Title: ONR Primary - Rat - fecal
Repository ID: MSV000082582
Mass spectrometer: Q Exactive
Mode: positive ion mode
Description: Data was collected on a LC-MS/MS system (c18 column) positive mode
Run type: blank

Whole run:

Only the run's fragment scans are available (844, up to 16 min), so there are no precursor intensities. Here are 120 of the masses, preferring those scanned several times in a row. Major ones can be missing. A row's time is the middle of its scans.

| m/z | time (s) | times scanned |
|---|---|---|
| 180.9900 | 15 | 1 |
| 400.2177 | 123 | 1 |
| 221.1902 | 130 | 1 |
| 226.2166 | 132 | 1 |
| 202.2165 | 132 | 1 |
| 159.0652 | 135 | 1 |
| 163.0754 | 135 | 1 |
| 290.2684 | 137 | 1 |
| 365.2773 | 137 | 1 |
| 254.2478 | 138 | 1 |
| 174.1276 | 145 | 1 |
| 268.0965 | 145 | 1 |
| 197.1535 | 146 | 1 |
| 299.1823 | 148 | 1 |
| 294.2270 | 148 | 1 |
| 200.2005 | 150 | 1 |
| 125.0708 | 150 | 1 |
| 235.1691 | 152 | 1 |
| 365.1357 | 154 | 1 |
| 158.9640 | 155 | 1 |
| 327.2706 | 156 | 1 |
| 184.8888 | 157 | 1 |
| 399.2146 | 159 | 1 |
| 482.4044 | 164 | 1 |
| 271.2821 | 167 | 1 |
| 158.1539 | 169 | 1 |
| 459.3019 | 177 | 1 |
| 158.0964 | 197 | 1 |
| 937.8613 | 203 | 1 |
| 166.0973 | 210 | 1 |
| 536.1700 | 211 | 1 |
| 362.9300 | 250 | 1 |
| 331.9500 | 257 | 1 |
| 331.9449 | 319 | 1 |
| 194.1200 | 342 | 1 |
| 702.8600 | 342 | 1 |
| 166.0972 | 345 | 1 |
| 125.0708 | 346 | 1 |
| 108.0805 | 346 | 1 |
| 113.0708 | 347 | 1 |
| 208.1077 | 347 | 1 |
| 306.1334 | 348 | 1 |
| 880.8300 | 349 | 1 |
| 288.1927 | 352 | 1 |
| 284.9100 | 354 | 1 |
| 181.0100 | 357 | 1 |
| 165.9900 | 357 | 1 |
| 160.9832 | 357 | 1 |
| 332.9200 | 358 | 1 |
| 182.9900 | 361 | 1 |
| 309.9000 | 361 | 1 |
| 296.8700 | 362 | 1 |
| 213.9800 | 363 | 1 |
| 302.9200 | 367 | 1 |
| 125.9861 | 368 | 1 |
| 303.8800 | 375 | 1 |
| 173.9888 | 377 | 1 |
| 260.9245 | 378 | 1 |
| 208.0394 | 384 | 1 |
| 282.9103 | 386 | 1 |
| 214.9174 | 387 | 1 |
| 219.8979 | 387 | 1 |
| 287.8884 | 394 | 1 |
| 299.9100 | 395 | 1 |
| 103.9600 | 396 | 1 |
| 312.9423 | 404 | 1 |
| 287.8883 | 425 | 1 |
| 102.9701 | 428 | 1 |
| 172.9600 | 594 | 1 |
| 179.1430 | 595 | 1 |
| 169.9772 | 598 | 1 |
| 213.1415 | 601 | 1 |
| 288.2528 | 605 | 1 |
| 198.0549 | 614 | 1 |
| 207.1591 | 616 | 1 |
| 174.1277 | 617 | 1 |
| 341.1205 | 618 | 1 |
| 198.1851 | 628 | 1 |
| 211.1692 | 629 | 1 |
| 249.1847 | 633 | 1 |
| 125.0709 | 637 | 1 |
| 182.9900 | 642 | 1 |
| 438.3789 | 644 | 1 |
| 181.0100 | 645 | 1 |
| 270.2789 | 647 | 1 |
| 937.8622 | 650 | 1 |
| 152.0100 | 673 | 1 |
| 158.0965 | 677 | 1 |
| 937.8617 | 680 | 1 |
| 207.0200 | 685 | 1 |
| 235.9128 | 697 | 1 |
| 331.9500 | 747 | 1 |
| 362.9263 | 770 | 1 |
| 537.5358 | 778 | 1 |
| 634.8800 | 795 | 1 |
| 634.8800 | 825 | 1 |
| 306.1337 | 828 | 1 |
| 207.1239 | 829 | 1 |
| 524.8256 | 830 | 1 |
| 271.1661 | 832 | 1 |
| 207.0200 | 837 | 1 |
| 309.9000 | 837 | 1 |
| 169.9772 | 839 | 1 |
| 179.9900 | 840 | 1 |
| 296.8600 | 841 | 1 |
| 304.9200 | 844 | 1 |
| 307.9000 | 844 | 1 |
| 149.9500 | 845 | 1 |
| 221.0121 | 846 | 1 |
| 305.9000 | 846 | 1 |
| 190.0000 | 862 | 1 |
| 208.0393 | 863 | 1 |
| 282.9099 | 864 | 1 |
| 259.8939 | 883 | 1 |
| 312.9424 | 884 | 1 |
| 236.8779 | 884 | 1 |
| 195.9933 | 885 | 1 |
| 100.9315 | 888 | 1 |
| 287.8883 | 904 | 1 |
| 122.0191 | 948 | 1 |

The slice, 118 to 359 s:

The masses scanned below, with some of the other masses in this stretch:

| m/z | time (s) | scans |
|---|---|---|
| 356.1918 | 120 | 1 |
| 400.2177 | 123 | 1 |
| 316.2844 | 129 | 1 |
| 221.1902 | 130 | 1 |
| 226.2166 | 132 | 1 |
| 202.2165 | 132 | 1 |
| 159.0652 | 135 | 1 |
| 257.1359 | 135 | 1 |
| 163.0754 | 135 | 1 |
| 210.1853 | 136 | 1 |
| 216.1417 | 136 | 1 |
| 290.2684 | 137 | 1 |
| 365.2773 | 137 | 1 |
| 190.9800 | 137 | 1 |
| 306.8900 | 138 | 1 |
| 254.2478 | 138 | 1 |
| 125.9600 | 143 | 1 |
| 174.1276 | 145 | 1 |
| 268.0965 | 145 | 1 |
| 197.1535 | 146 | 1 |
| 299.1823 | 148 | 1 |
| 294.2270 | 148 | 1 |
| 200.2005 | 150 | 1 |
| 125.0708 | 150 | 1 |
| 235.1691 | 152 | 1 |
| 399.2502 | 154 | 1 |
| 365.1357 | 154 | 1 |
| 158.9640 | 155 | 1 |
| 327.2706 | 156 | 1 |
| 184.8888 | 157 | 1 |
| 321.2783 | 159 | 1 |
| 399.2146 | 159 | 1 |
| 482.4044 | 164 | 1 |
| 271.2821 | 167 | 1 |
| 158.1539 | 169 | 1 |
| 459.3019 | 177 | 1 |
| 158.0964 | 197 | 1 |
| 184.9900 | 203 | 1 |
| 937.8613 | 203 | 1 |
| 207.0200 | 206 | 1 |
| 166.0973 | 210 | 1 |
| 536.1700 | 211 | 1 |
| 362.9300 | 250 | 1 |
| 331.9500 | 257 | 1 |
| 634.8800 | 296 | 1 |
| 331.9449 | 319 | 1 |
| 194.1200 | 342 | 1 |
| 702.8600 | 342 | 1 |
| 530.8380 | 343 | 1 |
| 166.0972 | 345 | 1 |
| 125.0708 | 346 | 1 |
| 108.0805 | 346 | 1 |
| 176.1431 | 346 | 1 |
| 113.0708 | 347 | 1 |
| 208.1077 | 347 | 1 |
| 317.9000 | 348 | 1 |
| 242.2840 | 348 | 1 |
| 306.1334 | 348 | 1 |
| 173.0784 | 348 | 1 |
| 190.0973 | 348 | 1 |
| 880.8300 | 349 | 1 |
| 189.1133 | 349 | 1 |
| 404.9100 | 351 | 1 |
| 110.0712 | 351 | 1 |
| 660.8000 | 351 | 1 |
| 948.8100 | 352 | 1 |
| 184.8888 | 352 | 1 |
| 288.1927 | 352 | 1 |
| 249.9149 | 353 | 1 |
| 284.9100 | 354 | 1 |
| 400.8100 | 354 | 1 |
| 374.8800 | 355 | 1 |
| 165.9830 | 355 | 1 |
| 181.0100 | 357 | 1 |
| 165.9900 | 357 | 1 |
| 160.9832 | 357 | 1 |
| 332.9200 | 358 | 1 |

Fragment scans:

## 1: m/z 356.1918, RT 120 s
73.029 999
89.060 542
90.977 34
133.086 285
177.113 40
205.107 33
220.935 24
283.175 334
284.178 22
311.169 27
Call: C14H30NO9+; most likely C14H26O9 as [M+NH4]+. No structure assigned. (p = 0.72).
Fragment ions:
283.175 C12H27O7+ loss of C2H3NO2
177.113 C8H17O4+
133.086 C6H13O3+
89.060 C4H9O2+
73.029 C3H5O2+
Chance of each structure for C14H26O9 [M+NH4]+:
O=C(O)CCOCCOCCOCCOCCOCCC(=O)O 0.18
O=COCCOCCOCCOCCOCCOCCOC=O (in silico) 0.06
something else 0.76

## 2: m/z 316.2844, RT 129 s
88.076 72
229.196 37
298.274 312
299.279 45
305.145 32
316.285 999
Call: C18H38NO3+; most likely C18H37NO3 as [M+H]+. No structure assigned. (p = 0.78).
Fragment ions:
316.285 precursor
298.274 C18H36NO2+ loss of H2O
88.076 C4H10NO+
Chance of each structure for C18H37NO3 [M+H]+:
Prosopine, CC(O)CCCCCCCCCCC1CCC(O)C(CO)N1 0.06
CCCCCCCCCCCCCC(O)CC(=O)NCCO (in silico) 0.04
something else 0.90

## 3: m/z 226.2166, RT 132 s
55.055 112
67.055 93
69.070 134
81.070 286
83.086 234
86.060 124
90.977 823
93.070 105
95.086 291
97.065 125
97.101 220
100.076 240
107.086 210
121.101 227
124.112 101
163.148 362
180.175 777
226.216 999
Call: The ion is C14H28NO+. (p = 0.99).
Fragment ions:
226.216 precursor
180.175 C12H22N+ loss of C2H6O
163.148 C12H19+
124.112 C8H14N+
121.101 C9H13+
107.086 C8H11+
100.076 C5H10NO+
97.101 C7H13+
97.065 C6H9O+
95.086 C7H11+
93.070 C7H9+
86.060 C4H8NO+
83.086 C6H11+
81.070 C6H9+
69.070 C5H9+
67.055 C5H7+
55.055 C4H7+

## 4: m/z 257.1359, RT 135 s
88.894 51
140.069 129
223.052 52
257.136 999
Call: The ion is C11H22NaO5+. This ion alone may not settle the call.

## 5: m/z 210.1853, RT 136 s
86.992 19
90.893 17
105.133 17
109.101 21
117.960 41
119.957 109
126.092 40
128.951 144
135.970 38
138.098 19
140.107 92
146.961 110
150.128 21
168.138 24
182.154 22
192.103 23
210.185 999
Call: Ion formula probably C13H24NO+.

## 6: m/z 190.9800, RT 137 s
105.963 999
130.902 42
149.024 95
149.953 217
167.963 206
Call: Likely inorganic or metal-containing ion. (p = 0.80)

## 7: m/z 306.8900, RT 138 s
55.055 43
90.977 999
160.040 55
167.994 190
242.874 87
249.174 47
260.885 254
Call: Likely inorganic or metal-containing ion. (p = 0.80)

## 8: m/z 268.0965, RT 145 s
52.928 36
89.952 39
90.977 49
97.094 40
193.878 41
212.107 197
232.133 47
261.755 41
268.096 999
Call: The ion is C16H14NO3+.

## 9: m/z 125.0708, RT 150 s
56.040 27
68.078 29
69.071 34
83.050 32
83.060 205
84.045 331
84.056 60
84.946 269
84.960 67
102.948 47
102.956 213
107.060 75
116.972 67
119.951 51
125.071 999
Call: The ion is C6H9N2O+.

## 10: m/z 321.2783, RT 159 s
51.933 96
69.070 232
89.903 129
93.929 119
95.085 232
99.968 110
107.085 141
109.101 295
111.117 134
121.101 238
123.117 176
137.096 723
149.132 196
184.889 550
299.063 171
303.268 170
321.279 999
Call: Tentatively the lipid FA 21:3 (C21H36O2, [M+H]+). (p = 0.53).
Fragment ions:
321.279 precursor
303.268 C21H35O+ loss of H2O
149.132 C11H17+
137.096 C9H13O+
123.117 C9H15+
121.101 C9H13+
111.117 C8H15+
109.101 C8H13+
107.085 C8H11+
95.085 C7H11+
69.070 C5H9+

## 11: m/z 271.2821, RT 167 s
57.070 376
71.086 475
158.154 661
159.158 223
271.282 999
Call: C17H36NO+; most likely C17H35NO as [M+H]+. No structure assigned. The selected precursor is its M+1 isotope peak. (p = 0.81)

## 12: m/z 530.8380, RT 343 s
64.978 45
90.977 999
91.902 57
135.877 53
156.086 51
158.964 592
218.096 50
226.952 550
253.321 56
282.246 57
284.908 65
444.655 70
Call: Reads as salt cluster ion (C5H9O12Cl2Na7K+). (p = 0.85)

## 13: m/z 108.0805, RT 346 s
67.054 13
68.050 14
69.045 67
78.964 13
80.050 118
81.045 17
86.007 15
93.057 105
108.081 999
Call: C7H10N+; most likely C7H9N as [M+H]+. No structure assigned. (p = 0.74).
Fragment ions:
108.081 precursor
93.057 C6H7N+•
80.050 C5H6N+ loss of C2H4
68.050 C4H6N+ loss of C3H4
67.054 C5H7+ loss of C2H3N
Chance of each structure for C7H9N [M+H]+:
3-ethylpyridine, CCc1cccnc1 0.08
2-ethylpyridine, CCc1ccccn1 0.08
4-ethylpyridine, CCc1ccncc1 0.06
something else 0.78

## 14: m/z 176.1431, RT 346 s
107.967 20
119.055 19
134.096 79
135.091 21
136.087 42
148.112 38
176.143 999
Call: The ion is C12H18N+. (p = 0.93).
Fragment ions:
176.143 precursor
148.112 C10H14N+ loss of C2H4
134.096 C9H12N+ loss of C3H6

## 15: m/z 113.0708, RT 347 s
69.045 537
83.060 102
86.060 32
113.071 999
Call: C5H9N2O+; most likely C5H8N2O as [M+H]+. No structure assigned. (p = 0.85).
Fragment ions:
113.071 precursor
86.060 C4H8NO+ loss of HCN
83.060 C4H7N2+ loss of CH2O
69.045 C3H5N2+ loss of C2H4O
Chance of each structure for C5H8N2O [M+H]+:
OCCn1ccnc1 0.19
something else 0.81

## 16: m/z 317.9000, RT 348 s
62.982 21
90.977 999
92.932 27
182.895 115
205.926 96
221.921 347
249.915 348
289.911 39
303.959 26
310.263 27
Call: Likely inorganic or metal-containing ion. (p = 0.80)

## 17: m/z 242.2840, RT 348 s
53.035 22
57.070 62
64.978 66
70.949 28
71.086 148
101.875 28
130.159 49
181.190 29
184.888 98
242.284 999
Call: The ion is C16H36N+.

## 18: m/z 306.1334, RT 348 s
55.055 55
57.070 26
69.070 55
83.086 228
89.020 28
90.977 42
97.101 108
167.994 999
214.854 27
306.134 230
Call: Ion formula probably C17H24NS2+. (p = 0.51).
Fragment ions:
306.134 precursor
167.994 C7H6NS2+
97.101 C7H13+
83.086 C6H11+
69.070 C5H9+
55.055 C4H7+

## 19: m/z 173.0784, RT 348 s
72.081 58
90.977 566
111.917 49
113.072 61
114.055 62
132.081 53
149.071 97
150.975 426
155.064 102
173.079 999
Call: Unknown.

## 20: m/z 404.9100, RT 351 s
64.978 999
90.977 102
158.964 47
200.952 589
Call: Likely inorganic or metal-containing ion. (p = 0.80)

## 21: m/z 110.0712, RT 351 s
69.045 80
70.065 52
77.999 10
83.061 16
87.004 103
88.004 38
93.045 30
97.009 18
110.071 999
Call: The ion is C5H8N3+. (p = 1.00).
Fragment ions:
110.071 precursor
93.045 C5H5N2+ loss of NH3
83.061 C4H7N2+ loss of HCN
70.065 C4H8N+ loss of CN2
69.045 C3H5N2+ loss of C2H3N

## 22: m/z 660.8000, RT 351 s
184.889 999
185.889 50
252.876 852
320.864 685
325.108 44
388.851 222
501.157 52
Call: Likely inorganic or metal-containing ion. (p = 0.80)

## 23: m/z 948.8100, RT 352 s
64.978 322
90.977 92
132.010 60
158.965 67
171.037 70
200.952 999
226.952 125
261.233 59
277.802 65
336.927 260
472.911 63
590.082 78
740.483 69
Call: Reads as salt cluster ion (C12H14N2O28Na12K+). (p = 0.61)

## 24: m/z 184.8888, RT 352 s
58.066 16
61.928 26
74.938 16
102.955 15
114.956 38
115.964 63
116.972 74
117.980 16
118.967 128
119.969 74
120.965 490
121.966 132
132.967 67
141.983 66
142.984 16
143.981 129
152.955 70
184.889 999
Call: Likely inorganic or metal-containing ion. (p = 0.80)

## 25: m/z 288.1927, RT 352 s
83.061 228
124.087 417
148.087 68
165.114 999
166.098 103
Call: No confident match or formula.

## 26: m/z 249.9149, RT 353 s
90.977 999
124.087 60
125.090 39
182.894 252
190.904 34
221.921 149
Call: Likely inorganic or metal-containing ion. (p = 0.80)

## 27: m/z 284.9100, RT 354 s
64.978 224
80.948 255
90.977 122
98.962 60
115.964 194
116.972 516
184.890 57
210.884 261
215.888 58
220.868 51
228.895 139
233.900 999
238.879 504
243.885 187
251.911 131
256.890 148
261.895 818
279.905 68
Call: Likely inorganic or metal-containing ion. (p = 0.80)

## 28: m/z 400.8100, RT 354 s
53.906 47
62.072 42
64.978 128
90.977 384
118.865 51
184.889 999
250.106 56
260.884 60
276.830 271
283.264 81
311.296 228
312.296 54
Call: Likely inorganic or metal-containing ion. (p = 0.80)

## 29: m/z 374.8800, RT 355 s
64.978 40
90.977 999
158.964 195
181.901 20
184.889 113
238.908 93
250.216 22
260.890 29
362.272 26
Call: Likely inorganic or metal-containing ion. (p = 0.80)

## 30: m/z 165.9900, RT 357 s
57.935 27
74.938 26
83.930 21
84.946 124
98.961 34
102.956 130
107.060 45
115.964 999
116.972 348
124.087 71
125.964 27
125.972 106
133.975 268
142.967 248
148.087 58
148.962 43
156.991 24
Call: Likely inorganic or metal-containing ion. (p = 0.80)

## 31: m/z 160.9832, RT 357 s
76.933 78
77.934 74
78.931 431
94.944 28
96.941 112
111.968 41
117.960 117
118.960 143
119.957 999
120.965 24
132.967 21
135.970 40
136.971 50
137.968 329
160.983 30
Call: Likely inorganic or metal-containing ion. (p = 0.80)

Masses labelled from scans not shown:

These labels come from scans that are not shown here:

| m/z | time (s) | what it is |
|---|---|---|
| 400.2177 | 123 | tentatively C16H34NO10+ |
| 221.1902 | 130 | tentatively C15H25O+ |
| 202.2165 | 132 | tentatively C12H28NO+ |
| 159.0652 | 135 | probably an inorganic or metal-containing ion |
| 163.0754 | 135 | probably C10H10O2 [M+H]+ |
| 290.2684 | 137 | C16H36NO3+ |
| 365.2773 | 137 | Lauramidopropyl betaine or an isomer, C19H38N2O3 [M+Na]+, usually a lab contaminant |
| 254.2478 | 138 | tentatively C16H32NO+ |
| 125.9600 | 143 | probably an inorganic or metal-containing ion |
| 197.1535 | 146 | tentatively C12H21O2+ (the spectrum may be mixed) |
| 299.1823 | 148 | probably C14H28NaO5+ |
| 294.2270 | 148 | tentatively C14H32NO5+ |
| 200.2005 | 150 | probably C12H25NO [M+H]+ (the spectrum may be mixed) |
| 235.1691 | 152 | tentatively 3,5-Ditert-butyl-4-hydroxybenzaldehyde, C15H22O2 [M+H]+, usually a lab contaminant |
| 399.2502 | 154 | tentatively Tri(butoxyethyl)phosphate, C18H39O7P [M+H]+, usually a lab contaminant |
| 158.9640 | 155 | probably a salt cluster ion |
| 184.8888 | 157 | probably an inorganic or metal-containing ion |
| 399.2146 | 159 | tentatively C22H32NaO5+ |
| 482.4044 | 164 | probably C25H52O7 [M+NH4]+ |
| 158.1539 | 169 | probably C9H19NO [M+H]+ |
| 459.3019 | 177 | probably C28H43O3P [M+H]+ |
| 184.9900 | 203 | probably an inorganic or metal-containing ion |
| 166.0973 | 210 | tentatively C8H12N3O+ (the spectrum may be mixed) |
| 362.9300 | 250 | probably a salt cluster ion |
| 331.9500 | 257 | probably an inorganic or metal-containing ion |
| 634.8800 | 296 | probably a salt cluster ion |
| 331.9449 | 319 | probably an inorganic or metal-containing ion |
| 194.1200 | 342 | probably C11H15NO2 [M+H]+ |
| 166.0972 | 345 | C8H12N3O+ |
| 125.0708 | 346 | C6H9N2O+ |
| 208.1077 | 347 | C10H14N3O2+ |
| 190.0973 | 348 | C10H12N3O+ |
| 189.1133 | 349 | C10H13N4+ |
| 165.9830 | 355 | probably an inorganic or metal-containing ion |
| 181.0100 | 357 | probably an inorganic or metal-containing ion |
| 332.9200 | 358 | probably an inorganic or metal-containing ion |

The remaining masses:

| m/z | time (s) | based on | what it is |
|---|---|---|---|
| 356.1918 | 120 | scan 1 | probably C14H26O9 [M+NH4]+ |
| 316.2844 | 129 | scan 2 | probably C18H37NO3 [M+H]+ |
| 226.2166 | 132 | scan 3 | C14H28NO+ |
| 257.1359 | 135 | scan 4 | probably C11H22NaO5+ |
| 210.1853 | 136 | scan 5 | tentatively C13H24NO+ |
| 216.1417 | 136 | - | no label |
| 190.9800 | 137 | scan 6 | probably an inorganic or metal-containing ion |
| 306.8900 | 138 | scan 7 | probably an inorganic or metal-containing ion |
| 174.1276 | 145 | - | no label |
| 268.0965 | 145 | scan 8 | probably C16H14NO3+ |
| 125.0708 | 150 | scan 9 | probably C6H9N2O+ |
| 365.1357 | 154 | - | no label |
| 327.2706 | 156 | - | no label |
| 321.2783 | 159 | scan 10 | tentatively FA 21:3, C21H36O2 [M+H]+ |
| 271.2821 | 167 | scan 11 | perhaps an isotope peak of C17H36NO+ |
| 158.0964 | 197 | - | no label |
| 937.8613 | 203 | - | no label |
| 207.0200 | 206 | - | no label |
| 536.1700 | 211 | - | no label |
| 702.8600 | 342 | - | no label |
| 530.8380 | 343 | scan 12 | probably a salt cluster ion |
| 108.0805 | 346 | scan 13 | probably C7H9N [M+H]+ |
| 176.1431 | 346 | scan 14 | C12H18N+ |
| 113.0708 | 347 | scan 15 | probably C5H8N2O [M+H]+ |
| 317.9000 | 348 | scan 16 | probably an inorganic or metal-containing ion |
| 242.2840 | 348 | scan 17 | probably C16H36N+ |
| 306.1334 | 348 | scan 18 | tentatively C17H24NS2+ |
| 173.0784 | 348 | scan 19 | no label |
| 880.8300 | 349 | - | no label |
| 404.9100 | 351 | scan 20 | probably an inorganic or metal-containing ion |
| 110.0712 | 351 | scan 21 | C5H8N3+ |
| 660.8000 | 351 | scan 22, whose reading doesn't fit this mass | no label |
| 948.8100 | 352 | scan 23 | probably a salt cluster ion |
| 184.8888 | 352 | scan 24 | probably an inorganic or metal-containing ion |
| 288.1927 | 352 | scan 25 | no label |
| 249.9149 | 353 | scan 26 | probably an inorganic or metal-containing ion |
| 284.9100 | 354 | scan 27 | probably an inorganic or metal-containing ion |
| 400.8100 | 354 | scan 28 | probably an inorganic or metal-containing ion |
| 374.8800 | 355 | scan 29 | probably an inorganic or metal-containing ion |
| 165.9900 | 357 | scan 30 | probably an inorganic or metal-containing ion |
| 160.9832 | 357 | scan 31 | probably an inorganic or metal-containing ion |